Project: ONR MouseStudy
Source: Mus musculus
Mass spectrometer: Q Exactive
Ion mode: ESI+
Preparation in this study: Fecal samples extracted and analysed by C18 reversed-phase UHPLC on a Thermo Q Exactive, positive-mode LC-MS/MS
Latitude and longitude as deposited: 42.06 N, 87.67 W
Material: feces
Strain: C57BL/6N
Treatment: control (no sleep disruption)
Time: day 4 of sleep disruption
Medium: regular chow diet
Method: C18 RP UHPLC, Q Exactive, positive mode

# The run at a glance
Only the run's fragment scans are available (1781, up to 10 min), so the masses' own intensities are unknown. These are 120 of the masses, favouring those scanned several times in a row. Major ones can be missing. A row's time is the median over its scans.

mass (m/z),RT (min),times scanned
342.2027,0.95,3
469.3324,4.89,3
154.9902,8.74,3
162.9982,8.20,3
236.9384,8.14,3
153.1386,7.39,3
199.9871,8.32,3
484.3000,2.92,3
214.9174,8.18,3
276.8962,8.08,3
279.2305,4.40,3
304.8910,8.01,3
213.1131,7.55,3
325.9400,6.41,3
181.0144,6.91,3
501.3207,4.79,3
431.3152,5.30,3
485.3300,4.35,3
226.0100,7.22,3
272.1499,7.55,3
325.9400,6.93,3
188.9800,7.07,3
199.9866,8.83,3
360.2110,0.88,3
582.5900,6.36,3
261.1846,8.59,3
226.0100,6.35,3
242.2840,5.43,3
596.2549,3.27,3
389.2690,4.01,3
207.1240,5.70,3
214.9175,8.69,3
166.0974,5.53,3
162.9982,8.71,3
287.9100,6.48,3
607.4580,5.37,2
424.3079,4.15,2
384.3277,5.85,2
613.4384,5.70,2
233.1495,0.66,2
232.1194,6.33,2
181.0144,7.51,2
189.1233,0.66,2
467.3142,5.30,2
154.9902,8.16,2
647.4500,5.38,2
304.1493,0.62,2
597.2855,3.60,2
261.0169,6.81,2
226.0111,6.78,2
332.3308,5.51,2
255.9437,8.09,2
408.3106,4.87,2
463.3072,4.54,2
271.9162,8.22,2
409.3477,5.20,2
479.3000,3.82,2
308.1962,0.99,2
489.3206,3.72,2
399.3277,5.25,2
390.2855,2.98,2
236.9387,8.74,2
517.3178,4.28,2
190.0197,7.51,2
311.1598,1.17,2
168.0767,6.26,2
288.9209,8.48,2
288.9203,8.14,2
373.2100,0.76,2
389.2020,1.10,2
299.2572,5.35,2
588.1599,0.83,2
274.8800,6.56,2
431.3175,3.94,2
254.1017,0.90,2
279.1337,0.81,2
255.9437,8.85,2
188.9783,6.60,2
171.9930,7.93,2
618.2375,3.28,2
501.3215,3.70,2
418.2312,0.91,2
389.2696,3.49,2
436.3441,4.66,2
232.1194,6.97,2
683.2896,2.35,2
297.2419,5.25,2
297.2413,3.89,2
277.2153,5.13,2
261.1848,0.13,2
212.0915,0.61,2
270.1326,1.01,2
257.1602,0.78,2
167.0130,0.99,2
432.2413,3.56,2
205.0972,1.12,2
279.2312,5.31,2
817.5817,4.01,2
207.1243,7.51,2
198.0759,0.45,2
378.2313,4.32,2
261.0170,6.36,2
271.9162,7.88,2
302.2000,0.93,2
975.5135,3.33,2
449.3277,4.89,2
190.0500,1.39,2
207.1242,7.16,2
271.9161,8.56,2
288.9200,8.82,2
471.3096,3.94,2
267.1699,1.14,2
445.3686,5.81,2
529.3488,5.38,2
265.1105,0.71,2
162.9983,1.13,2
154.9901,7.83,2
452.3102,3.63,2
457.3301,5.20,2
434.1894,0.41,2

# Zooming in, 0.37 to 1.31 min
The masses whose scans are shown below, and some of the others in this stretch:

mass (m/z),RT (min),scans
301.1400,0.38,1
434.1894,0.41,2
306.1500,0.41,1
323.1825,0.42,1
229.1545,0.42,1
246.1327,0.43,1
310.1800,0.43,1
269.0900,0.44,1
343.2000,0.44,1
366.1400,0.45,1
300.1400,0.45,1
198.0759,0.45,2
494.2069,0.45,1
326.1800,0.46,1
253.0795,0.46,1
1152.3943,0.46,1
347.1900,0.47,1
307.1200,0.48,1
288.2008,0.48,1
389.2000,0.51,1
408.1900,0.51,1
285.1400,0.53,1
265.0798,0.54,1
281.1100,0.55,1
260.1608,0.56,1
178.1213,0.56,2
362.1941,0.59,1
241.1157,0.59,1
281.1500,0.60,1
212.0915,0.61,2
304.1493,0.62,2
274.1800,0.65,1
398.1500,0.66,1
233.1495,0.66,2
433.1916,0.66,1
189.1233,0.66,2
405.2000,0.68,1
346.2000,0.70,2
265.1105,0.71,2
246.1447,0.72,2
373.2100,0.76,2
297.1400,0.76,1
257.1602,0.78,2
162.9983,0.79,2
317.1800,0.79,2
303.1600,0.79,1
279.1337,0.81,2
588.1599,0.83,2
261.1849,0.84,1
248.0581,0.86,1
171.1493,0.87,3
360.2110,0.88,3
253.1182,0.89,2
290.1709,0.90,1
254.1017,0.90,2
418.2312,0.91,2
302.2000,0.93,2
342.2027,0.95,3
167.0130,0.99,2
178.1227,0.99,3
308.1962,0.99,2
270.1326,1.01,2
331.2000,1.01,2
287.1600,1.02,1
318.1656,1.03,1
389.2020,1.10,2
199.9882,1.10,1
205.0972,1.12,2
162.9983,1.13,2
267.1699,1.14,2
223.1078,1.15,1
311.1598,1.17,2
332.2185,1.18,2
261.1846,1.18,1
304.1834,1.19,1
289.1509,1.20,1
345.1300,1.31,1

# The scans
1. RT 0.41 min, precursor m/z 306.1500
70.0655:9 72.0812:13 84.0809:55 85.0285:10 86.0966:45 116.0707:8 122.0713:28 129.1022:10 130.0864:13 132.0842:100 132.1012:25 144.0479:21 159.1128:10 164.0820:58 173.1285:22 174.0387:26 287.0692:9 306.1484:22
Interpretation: Low-mass fragments fit 116.0707 C5H10NO2+, 86.0966 C5H12N+, 85.0285 C4H5O2+, 84.0809 C5H10N+, 72.0812 C4H10N+, 70.0655 C4H8N+. Possible markers: 86.0966 (leucine or isoleucine immonium), 84.0809 (lysine or pipecolate immonium). No formula scored well. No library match.

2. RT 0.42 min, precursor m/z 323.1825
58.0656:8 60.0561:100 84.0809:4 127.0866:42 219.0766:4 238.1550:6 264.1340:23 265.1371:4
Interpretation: Ion formula probably C14H23N6O3+.
Peaks: 264.1340: C13H18N3O3+ loss of CH5N3; 238.1550: C12H20N3O2+ loss of C2H3N3O; 219.0766: C11H11N2O3+ loss of C3H12N4; 127.0866: C6H11N2O+ loss of C8H12N4O2; 84.0809: C5H10N+; 58.0656: C3H8N+

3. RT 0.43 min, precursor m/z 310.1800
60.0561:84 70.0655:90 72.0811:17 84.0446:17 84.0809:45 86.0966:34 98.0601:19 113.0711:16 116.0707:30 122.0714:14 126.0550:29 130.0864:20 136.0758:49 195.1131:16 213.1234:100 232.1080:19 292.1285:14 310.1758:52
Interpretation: Low-mass fragments fit 116.0707 C5H10NO2+, 86.0966 C5H12N+, 84.0809 C5H10N+, 84.0446 C4H6NO+, 72.0811 C4H10N+, 70.0655 C4H8N+. Possible markers: 86.0966 (leucine or isoleucine immonium), 84.0809 (lysine or pipecolate immonium), 84.0446 (glutamate or glutamine fragment). No formula scored well. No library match.

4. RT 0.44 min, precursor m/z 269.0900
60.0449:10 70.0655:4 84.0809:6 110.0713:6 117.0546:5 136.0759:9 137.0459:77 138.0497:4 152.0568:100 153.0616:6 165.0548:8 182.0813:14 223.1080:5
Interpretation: The ion is C10H13N4O5+.

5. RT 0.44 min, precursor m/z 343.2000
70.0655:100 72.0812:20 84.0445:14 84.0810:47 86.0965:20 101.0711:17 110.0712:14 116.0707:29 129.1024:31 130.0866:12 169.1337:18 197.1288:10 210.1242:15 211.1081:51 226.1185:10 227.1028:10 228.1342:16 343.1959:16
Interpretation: Likely formula C15H26N4O5 ([M+H]+, ion C15H27N4O5+).
Peaks: 343.1959: C15H27N4O5+ (precursor); 228.1342: C10H18N3O3+ loss of C5H9NO2; 227.1028: C10H15N2O4+ loss of C5H12N2O; 226.1185: C10H16N3O3+ loss of C5H11NO2; 211.1081: C10H15N2O3+ loss of C5H12N2O2; 210.1242: C10H16N3O2+ loss of C5H11NO3; 197.1288: C10H17N2O2+ loss of C5H10N2O3; 169.1337: C9H17N2O+ loss of C6H10N2O4; 130.0866: C6H12NO2+; 129.1024: C6H13N2O+; 116.0707: C5H10NO2+; 110.0712: C5H8N3+; 101.0711: C4H9N2O+; 86.0965: C5H12N+; 84.0810: C5H10N+; 84.0445: C4H6NO+; 72.0812: C4H10N+; 70.0655: C4H8N+

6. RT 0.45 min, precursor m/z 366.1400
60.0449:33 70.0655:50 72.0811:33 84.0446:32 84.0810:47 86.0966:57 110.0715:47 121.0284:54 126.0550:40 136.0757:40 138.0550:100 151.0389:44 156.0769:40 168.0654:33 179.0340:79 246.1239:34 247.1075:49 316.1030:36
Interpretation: Ion formula probably C14H24NO10+.
Peaks: 316.1030: C13H18NO8+; 179.0340: C9H7O4+; 168.0654: C8H10NO3+ loss of C6H14O7; 151.0389: C8H7O3+; 138.0550: C7H8NO2+; 136.0757: C8H10NO+; 126.0550: C6H8NO2+; 121.0284: C7H5O2+; 86.0966: C5H12N+; 84.0810: C5H10N+; 84.0446: C4H6NO+; 72.0811: C4H10N+; 70.0655: C4H8N+; 60.0449: C2H6NO+
Structure candidates for C14H23NO10 [M+H]+, most likely first: N-acetyl-9-O-acetyl-2-O-methyl-alpha-neuraminic acid, COC1(C(=O)O)CC(O)C(NC(C)=O)C(C(O)C(O)COC(C)=O)O1 0.28; COC(CO)C(O)C1OC(O)(C(=O)O)CC(OC(C)=O)C1NC(C)=O 0.06; COC(COC(C)=O)C(O)C1OC(O)(C(=O)O)CC(O)C1NC(C)=O 0.03; other 0.63

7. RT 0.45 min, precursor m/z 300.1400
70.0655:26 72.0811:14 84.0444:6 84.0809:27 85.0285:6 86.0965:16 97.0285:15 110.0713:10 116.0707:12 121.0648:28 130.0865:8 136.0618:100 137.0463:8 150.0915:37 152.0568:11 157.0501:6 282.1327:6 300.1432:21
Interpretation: Low-mass fragments fit 116.0707 C5H10NO2+, 86.0965 C5H12N+, 85.0285 C4H5O2+, 84.0809 C5H10N+, 84.0444 C4H6NO+, 72.0811 C4H10N+, 70.0655 C4H8N+. Possible markers: 86.0965 (leucine or isoleucine immonium), 84.0809 (lysine or pipecolate immonium), 70.0655 (proline immonium). No formula scored well. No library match.

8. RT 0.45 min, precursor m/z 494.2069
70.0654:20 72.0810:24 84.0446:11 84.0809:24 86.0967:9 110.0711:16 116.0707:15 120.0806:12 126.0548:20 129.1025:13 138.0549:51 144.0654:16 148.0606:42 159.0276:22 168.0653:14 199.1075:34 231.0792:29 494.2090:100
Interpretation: Low-mass fragments fit 144.0654 C6H10NO3+, 120.0806 C8H10N+, 116.0707 C5H10NO2+, 86.0967 C5H12N+, 84.0809 C5H10N+, 84.0446 C4H6NO+, 72.0810 C4H10N+, 70.0654 C4H8N+. Possible markers: 120.0806 (phenylalanine immonium), 86.0967 (leucine or isoleucine immonium), 84.0809 (lysine or pipecolate immonium). No formula scored well. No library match.

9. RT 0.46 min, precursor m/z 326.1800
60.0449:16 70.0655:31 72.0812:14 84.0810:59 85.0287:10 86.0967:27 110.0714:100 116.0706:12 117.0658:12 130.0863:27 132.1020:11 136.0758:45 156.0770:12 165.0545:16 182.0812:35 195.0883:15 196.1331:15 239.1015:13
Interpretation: Low-mass fragments fit 116.0706 C5H10NO2+, 86.0967 C5H12N+, 85.0287 C4H5O2+, 84.0810 C5H10N+, 72.0812 C4H10N+, 70.0655 C4H8N+, 60.0449 C2H6NO+. Possible markers: 86.0967 (leucine or isoleucine immonium), 84.0810 (lysine or pipecolate immonium), 70.0655 (proline immonium). No formula scored well. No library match.

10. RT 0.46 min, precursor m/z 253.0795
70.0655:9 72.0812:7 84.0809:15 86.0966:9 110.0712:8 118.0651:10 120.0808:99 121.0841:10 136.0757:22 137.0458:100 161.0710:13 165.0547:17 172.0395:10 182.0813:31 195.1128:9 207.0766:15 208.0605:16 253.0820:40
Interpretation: Ion formula probably C11H13N2O5+.
Peaks: 253.0820: C11H13N2O5+ (precursor); 208.0605: C10H10NO4+ loss of CH3NO; 207.0766: C10H11N2O3+ loss of CH2O2; 182.0813: C9H12NO3+ loss of C2HNO2; 172.0395: C10H6NO2+; 165.0547: C9H9O3+ loss of C2H4N2O2; 161.0710: C9H9N2O+ loss of C2H4O4; 136.0757: C8H10NO+ loss of C3H3NO4; 120.0808: C8H10N+ loss of C3H3NO5; 118.0651: C8H8N+ loss of C3H5NO5; 84.0809: C5H10N+ loss of C6H3NO5; 70.0655: C4H8N+ loss of C7H5NO5
Structure candidates for C11H12N2O5 [M+H]+, most likely first: NC(=O)C(=O)NC(Cc1ccc(O)cc1)C(=O)O (in silico) 0.12; other 0.88

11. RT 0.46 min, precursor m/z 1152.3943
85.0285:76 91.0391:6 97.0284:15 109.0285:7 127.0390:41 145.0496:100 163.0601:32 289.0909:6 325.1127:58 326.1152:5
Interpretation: Low-mass fragments fit 91.0391 C3H7O3+, 85.0285 C4H5O2+. No formula scored well. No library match.

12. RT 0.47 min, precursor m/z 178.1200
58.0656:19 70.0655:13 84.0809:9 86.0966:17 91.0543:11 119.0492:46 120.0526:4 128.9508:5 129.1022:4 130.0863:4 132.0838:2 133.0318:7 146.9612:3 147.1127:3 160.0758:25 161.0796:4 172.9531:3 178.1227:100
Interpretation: Likely formula C11H15NO ([M+H]+, ion C11H16NO+).
Peaks: 178.1227: C11H16NO+ (precursor); 119.0492: C8H7O+ loss of C3H9N; 91.0543: C7H7+ loss of C4H9NO; 86.0966: C5H12N+ loss of C6H4O; 84.0809: C5H10N+ loss of C6H6O; 70.0655: C4H8N+ loss of C7H8O; 58.0656: C3H8N+ loss of C8H8O

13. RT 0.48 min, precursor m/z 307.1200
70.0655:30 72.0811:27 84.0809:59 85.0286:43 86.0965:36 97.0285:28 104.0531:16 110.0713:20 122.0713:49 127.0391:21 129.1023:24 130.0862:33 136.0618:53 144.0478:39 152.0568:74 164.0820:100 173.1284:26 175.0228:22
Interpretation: Low-mass fragments fit 86.0965 C5H12N+, 85.0286 C4H5O2+, 84.0809 C5H10N+, 72.0811 C4H10N+, 70.0655 C4H8N+. Possible markers: 86.0965 (leucine or isoleucine immonium), 84.0809 (lysine or pipecolate immonium), 70.0655 (proline immonium). No formula scored well. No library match.

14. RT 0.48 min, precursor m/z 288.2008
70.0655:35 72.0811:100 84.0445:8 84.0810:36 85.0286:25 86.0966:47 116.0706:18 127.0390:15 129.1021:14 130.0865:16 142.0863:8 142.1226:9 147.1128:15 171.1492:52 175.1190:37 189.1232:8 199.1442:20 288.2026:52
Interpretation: Likely formula C12H25N5O3 ([M+H]+, ion C12H26N5O3+).
Peaks: 288.2026: C12H26N5O3+ (precursor); 199.1442: C10H19N2O2+ loss of C2H7N3O; 189.1232: C8H17N2O3+ loss of C4H9N3; 175.1190: C6H15N4O2+ loss of C6H11NO; 171.1492: C9H19N2O+ loss of C3H7N3O2; 147.1128: C6H15N2O2+ loss of C6H11N3O; 142.1226: C8H16NO+ loss of C4H10N4O2; 142.0863: C7H12NO2+ loss of C5H14N4O; 130.0865: C6H12NO2+ loss of C6H14N4O; 129.1021: C6H13N2O+ loss of C6H13N3O2; 127.0390: C6H7O3+ loss of C6H19N5; 116.0706: C5H10NO2+ loss of C7H16N4O; 86.0966: C5H12N+; 85.0286: C4H5O2+; 84.0810: C5H10N+; 84.0445: C4H6NO+; 72.0811: C4H10N+; 70.0655: C4H8N+

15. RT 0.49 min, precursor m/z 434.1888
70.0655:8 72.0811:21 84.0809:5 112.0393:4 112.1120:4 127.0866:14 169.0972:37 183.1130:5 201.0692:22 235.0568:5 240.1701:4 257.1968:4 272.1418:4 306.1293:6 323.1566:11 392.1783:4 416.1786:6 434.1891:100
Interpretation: Likely formula C17H31N5O4S2 ([M+H]+, ion C17H32N5O4S2+). Likely class: Carboxylic acids and derivatives.
Peaks: 434.1891: C17H32N5O4S2+ (precursor); 416.1786: C17H30N5O3S2+ loss of H2O; 392.1783: C15H30N5O3S2+ loss of C2H2O; 323.1566: C12H27N4O2S2+ loss of C5H5NO2; 272.1418: C12H22N3O2S+ loss of C5H10N2O2S; 257.1968: C12H25N4O2+ loss of C5H7NO2S2; 240.1701: C12H22N3O2+ loss of C5H10N2O2S2; 183.1130: C9H15N2O2+; 169.0972: C8H13N2O2+; 127.0866: C6H11N2O+; 112.1120: C7H14N+; 112.0393: C5H6NO2+; 84.0809: C5H10N+; 72.0811: C4H10N+; 70.0655: C4H8N+

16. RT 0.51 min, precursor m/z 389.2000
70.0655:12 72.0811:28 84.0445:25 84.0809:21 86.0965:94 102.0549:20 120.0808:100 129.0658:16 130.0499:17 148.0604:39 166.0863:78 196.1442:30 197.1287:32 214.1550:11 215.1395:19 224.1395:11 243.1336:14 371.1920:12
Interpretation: [M+H]+ of C16H28N4O7; a weak lead is Leu-Glu-Gln, CC(C)CC(N)C(=O)NC(CCC(=O)O)C(=O)NC(CCC(N)=O)C(=O)O or something close to it. Likely class: Polypeptides.
Peaks: 371.1920: C16H27N4O6+ loss of H2O; 243.1336: C11H19N2O4+ loss of C5H10N2O3; 224.1395: C11H18N3O2+ loss of C5H11NO5; 215.1395: C10H19N2O3+ loss of C6H10N2O4; 214.1550: C10H20N3O2+ loss of C6H9NO5; 197.1287: C10H17N2O2+ loss of C6H12N2O5; 196.1442: C10H18N3O+ loss of C6H11NO6; 166.0863: C9H12NO2+; 148.0604: C5H10NO4+; 130.0499: C5H8NO3+; 129.0658: C5H9N2O2+; 120.0808: C8H10N+; 102.0549: C4H8NO2+; 86.0965: C5H12N+; 84.0809: C5H10N+; 84.0445: C4H6NO+; 72.0811: C4H10N+; 70.0655: C4H8N+

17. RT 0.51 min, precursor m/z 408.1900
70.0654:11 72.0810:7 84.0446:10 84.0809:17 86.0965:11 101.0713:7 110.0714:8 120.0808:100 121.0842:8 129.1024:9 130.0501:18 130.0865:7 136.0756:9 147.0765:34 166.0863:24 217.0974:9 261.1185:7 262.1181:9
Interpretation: Likely Phe-Asn-Gln, NC(=O)CCC(NC(=O)C(CC(N)=O)NC(=O)C(N)Cc1ccccc1)C(=O)O or a close isomer (C18H25N5O6, [M+H]+). Likely class: Polypeptides.
Peaks: 262.1181: C13H16N3O3+ loss of C5H10N2O3; 261.1185: C9H17N4O5+ loss of C9H9NO; 217.0974: C12H13N2O2+ loss of C6H13N3O4; 166.0863: C9H12NO2+; 147.0765: C5H11N2O3+; 136.0756: C8H10NO+; 130.0865: C6H12NO2+; 130.0501: C5H8NO3+; 129.1024: C6H13N2O+; 120.0808: C8H10N+; 110.0714: C5H8N3+; 101.0713: C4H9N2O+; 86.0965: C5H12N+; 84.0809: C5H10N+; 84.0446: C4H6NO+; 72.0810: C4H10N+; 70.0654: C4H8N+

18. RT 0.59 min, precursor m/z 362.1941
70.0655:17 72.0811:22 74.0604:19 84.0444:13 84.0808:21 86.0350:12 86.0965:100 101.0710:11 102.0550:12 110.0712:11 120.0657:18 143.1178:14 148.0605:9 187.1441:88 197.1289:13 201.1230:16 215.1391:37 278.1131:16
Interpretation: Likely formula C15H27N3O7 ([M+H]+, ion C15H28N3O7+). Likely class: Polypeptides.
Peaks: 278.1131: C13H16N3O4+; 215.1391: C10H19N2O3+ loss of C5H9NO4; 201.1230: C9H17N2O3+ loss of C6H11NO4; 197.1289: C10H17N2O2+ loss of C5H11NO5; 187.1441: C9H19N2O2+ loss of C6H9NO5; 148.0605: C5H10NO4+; 143.1178: C7H15N2O+; 120.0657: C4H10NO3+; 110.0712: C5H8N3+; 102.0550: C4H8NO2+; 101.0710: C4H9N2O+; 86.0965: C5H12N+; 84.0808: C5H10N+; 84.0444: C4H6NO+; 74.0604: C3H8NO+; 72.0811: C4H10N+; 70.0655: C4H8N+
Structure candidates for C15H27N3O7 [M+H]+, most likely first: Leu-Glu-Thr, CC(C)CC(N)C(=O)NC(CCC(=O)O)C(=O)NC(C(=O)O)C(C)O 0.09; Ile-Glu-Thr, CCC(C)C(N)C(=O)NC(CCC(=O)O)C(=O)NC(C(=O)O)C(C)O 0.05; Leu-Thr-Glu, CC(C)CC(N)C(=O)NC(C(=O)NC(CCC(=O)O)C(=O)O)C(C)O 0.04; other 0.82

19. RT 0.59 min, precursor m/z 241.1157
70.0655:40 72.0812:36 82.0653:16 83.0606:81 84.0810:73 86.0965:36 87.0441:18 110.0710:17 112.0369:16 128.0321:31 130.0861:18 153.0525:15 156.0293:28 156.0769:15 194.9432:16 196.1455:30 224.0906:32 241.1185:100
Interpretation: Neutral losses: NH3 to 224.0906. Low-mass fragments fit 87.0441 C4H7O2+, 86.0965 C5H12N+, 84.0810 C5H10N+, 83.0606 C4H7N2+, 82.0653 C5H8N+, 72.0812 C4H10N+, 70.0655 C4H8N+. Possible markers: 86.0965 (leucine or isoleucine immonium), 84.0810 (lysine or pipecolate immonium), 70.0655 (proline immonium). Ranked ion formulas (unconfirmed): C9H18N2NaO4+, score 0.37. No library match.

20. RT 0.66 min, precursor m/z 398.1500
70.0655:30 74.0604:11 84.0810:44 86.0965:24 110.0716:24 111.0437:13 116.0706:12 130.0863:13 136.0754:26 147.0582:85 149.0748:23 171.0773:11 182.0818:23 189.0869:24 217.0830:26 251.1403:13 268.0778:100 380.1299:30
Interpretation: Low-mass fragments fit 116.0706 C5H10NO2+, 86.0965 C5H12N+, 84.0810 C5H10N+, 74.0604 C3H8NO+, 70.0655 C4H8N+. Possible markers: 86.0965 (leucine or isoleucine immonium), 84.0810 (lysine or pipecolate immonium), 70.0655 (proline immonium). No formula scored well. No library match.

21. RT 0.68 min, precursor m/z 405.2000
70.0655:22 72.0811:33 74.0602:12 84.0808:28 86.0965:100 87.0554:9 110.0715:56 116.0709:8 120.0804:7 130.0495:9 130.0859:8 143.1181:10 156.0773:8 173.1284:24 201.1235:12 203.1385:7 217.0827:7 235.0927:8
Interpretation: Low-mass fragments fit 130.0495 C5H8NO3+, 120.0804 C8H10N+, 116.0709 C5H10NO2+, 87.0554 C3H7N2O+, 86.0965 C5H12N+, 84.0808 C5H10N+, 74.0602 C3H8NO+, 72.0811 C4H10N+, 70.0655 C4H8N+. Possible markers: 86.0965 (leucine or isoleucine immonium), 84.0808 (lysine or pipecolate immonium), 70.0655 (proline immonium). No formula scored well. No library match.

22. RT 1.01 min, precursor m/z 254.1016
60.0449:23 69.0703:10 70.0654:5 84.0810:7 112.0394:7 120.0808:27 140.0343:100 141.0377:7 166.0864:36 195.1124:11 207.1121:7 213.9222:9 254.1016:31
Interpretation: Likely formula C12H15NO5 ([M+H]+, ion C12H16NO5+).
Peaks: 254.1016: C12H16NO5+ (precursor); 166.0864: C9H12NO2+ loss of C3H4O3; 140.0343: C6H6NO3+ loss of C6H10O2; 120.0808: C8H10N+ loss of C4H6O5; 112.0394: C5H6NO2+ loss of C7H10O3; 84.0810: C5H10N+ loss of C7H6O5; 70.0654: C4H8N+ loss of C8H8O5; 69.0703: C5H9+ loss of C7H7NO5; 60.0449: C2H6NO+ loss of C10H10O4

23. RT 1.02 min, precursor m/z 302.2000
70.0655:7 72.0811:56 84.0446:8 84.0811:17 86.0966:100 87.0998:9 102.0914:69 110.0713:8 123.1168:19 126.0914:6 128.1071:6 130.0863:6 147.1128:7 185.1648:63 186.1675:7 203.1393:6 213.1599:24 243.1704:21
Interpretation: Low-mass fragments fit 123.1168 C9H15+, 86.0966 C5H12N+, 84.0811 C5H10N+, 84.0446 C4H6NO+, 72.0811 C4H10N+, 70.0655 C4H8N+. Possible markers: 86.0966 (leucine or isoleucine immonium), 84.0811 (lysine or pipecolate immonium). No formula scored well. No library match.

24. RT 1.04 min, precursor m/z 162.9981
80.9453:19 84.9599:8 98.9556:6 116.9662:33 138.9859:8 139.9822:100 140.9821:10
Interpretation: Likely inorganic or metal-containing ion.

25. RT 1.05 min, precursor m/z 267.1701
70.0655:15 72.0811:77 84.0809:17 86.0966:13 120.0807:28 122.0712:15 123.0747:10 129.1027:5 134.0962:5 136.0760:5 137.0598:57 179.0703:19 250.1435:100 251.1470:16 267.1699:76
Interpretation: [M+H]+ of C14H22N2O3; best candidate, uncertain: COc1cc(CCC(=O)NCCCCN)ccc1O. Likely class: Phenols.
Peaks: 267.1699: C14H23N2O3+ (precursor); 250.1435: C14H20NO3+ loss of NH3; 179.0703: C10H11O3+ loss of C4H12N2; 137.0598: C8H9O2+ loss of C6H14N2O; 136.0760: C8H10NO+ loss of C6H13NO2; 134.0962: C9H12N+ loss of C5H11NO3; 129.1027: C6H13N2O+ loss of C8H10O2; 120.0807: C8H10N+ loss of C6H13NO3; 86.0966: C5H12N+ loss of C9H11NO3; 84.0809: C5H10N+ loss of C9H13NO3; 72.0811: C4H10N+ loss of C10H13NO3; 70.0655: C4H8N+ loss of C10H15NO3
Structure candidates for C14H22N2O3 [M+H]+, most likely first: COc1cc(CCC(=O)NCCCCN)ccc1O 0.61; COc1ccc(CCC(=O)NCCCCN)cc1O (in silico) 0.04; other 0.35

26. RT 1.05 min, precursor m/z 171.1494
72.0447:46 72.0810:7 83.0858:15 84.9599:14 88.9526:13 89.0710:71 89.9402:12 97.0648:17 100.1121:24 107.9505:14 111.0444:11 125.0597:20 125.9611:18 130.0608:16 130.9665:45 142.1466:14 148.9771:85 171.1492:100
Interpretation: Likely formula C9H18N2O ([M+H]+, ion C9H19N2O+).

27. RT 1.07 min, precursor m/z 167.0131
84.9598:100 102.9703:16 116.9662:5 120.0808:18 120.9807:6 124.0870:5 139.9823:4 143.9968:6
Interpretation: Likely calcium adduct ion: CaC5H7N2O2+.

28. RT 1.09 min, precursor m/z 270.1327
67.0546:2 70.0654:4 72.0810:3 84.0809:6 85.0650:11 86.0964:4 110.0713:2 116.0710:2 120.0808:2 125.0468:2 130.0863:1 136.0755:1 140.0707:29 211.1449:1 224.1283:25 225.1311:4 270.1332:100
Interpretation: Likely formula C13H19NO5 ([M+H]+, ion C13H20NO5+).
Peaks: 270.1332: C13H20NO5+ (precursor); 224.1283: C12H18NO3+ loss of CH2O2; 140.0707: C7H10NO2+ loss of C6H10O3; 136.0755: C8H10NO+ loss of C5H10O4; 130.0863: C6H12NO2+ loss of C7H8O3; 120.0808: C8H10N+ loss of C5H10O5; 116.0710: C5H10NO2+ loss of C8H10O3; 86.0964: C5H12N+ loss of C8H8O5; 85.0650: C5H9O+ loss of C8H11NO4; 84.0809: C5H10N+ loss of C8H10O5; 72.0810: C4H10N+ loss of C9H10O5; 70.0654: C4H8N+; 67.0546: C5H7+

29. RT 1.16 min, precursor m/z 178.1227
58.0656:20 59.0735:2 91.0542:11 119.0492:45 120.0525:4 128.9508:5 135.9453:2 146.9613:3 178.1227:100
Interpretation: Likely trimethyl(phenacyl)azanium, C[N+](C)(C)CC(=O)c1ccccc1 (C11H16NO, [M]+). A better scan would help confirm this.
Peaks: 178.1227: C11H16NO+ (precursor); 119.0492: C8H7O+ from *CC(=O)c1ccccc1; 91.0542: C7H7+ loss of C4H9NO; 58.0656: C3H8N+ dimethyliminium
Structure candidates for C11H16NO [M]+, most likely first: trimethyl(phenacyl)azanium, C[N+](C)(C)CC(=O)c1ccccc1 0.72; other 0.28

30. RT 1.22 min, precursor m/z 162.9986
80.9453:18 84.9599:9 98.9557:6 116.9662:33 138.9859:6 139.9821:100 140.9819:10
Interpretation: Likely inorganic or metal-containing ion.

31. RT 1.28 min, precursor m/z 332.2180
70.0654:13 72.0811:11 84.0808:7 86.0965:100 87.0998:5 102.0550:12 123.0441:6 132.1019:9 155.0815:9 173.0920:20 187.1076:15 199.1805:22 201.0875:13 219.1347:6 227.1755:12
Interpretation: Likely formula C15H29N3O5 ([M+H]+, ion C15H30N3O5+). Likely class: Polypeptides.
Peaks: 227.1755: C12H23N2O2+ loss of C3H7NO3; 219.1347: C9H19N2O4+ loss of C6H11NO; 201.0875: C8H13N2O4+ loss of C7H17NO; 199.1805: C11H23N2O+ loss of C4H7NO4; 187.1076: C8H15N2O3+ loss of C7H15NO2; 173.0920: C7H13N2O3+ loss of C8H17NO2; 155.0815: C7H11N2O2+ loss of C8H19NO3; 132.1019: C6H14NO2+; 123.0441: C7H7O2+; 102.0550: C4H8NO2+; 86.0965: C5H12N+; 84.0808: C5H10N+; 72.0811: C4H10N+; 70.0654: C4H8N+
Structure candidates for C15H29N3O5 [M+H]+, most likely first: Ile-Ile-Ser, CCC(C)C(N)C(=O)NC(C(=O)NC(CO)C(=O)O)C(C)CC 0.09; Ile-Leu-Ser, CCC(C)C(N)C(=O)NC(CC(C)C)C(=O)NC(CO)C(=O)O 0.08; Leu-Ile-Ser, CCC(C)C(NC(=O)C(N)CC(C)C)C(=O)NC(CO)C(=O)O 0.07; Leu-Leu-Ser, CC(C)CC(N)C(=O)NC(CC(C)C)C(=O)NC(CO)C(=O)O 0.05; other 0.71

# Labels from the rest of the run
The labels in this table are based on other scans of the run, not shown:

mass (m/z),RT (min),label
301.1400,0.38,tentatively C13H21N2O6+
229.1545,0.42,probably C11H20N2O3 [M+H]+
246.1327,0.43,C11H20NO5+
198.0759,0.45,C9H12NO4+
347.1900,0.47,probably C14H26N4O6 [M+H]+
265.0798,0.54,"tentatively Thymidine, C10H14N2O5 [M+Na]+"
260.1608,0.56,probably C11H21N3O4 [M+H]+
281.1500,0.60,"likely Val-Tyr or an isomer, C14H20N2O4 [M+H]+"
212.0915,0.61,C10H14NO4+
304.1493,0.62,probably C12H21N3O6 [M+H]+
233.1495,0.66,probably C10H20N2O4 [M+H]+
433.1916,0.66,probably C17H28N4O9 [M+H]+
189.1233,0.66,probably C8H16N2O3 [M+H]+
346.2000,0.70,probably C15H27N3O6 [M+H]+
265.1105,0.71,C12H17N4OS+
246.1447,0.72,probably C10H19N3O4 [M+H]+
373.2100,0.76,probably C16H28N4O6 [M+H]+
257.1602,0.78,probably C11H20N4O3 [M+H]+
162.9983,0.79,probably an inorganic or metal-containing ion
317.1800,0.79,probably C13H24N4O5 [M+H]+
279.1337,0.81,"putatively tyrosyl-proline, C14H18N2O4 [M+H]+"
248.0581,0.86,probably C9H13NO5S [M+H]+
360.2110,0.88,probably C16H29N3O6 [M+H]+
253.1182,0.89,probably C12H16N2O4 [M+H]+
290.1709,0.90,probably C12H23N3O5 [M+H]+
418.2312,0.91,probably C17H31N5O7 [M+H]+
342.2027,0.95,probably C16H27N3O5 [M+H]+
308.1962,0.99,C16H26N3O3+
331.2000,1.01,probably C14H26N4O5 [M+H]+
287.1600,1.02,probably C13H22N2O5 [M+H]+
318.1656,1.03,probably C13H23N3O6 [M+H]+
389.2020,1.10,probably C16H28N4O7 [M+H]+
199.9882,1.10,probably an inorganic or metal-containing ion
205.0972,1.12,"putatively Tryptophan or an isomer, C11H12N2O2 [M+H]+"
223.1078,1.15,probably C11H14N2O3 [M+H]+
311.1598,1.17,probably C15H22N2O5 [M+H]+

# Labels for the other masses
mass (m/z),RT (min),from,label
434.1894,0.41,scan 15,probably C17H31N5O4S2 [M+H]+
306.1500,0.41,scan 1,unlabelled
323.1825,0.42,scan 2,tentatively C14H23N6O3+
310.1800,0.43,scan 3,unlabelled
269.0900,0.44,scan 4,probably C10H13N4O5+
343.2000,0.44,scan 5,probably C15H26N4O5 [M+H]+
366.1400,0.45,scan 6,tentatively C14H24NO10+
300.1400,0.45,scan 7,unlabelled
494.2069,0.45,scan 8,unlabelled
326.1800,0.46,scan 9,unlabelled
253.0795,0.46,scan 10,tentatively C11H13N2O5+
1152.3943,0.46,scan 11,unlabelled
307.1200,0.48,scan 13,unlabelled
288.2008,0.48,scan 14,probably C12H25N5O3 [M+H]+
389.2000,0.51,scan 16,"tentatively Leu-Glu-Gln or an isomer, C16H28N4O7 [M+H]+"
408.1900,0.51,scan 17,"likely Phe-Asn-Gln or an isomer, C18H25N5O6 [M+H]+"
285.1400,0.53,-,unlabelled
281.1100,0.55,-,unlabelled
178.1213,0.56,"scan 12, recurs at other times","probably C11H15NO [M+H]+ (perhaps background, or a peak's tail)"
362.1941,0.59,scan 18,probably C15H27N3O7 [M+H]+
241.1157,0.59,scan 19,unlabelled
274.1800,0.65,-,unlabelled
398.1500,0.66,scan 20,unlabelled
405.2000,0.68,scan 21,unlabelled
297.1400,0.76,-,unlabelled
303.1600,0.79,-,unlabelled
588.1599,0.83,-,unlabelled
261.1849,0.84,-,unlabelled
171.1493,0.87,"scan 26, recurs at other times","probably C9H18N2O [M+H]+ (perhaps background, or a peak's tail)"
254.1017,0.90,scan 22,probably C12H15NO5 [M+H]+
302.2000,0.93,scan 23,unlabelled
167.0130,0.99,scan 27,probably a calcium adduct ion
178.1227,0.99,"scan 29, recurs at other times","likely trimethyl(phenacyl)azanium, C11H16NO [M]+ (perhaps background, or a peak's tail)"
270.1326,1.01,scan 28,probably C13H19NO5 [M+H]+
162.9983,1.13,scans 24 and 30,probably an inorganic or metal-containing ion
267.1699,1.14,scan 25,"tentatively COc1cc(CCC(=O)NCCCCN)ccc1O, C14H22N2O3 [M+H]+"
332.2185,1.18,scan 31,probably C15H29N3O5 [M+H]+
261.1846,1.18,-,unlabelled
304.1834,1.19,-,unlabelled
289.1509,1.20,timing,probably [M+Na]+ of the molecule that gives 267.1699 (tentatively COc1cc(CCC(=O)NCCCCN)ccc1O)
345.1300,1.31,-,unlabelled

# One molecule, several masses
- At 1.14 min, 2 masses probably come from one molecule, tentatively COc1cc(CCC(=O)NCCCCN)ccc1O (C14H22N2O3): 267.1699 [M+H]+ and 289.1509 [M+Na]+.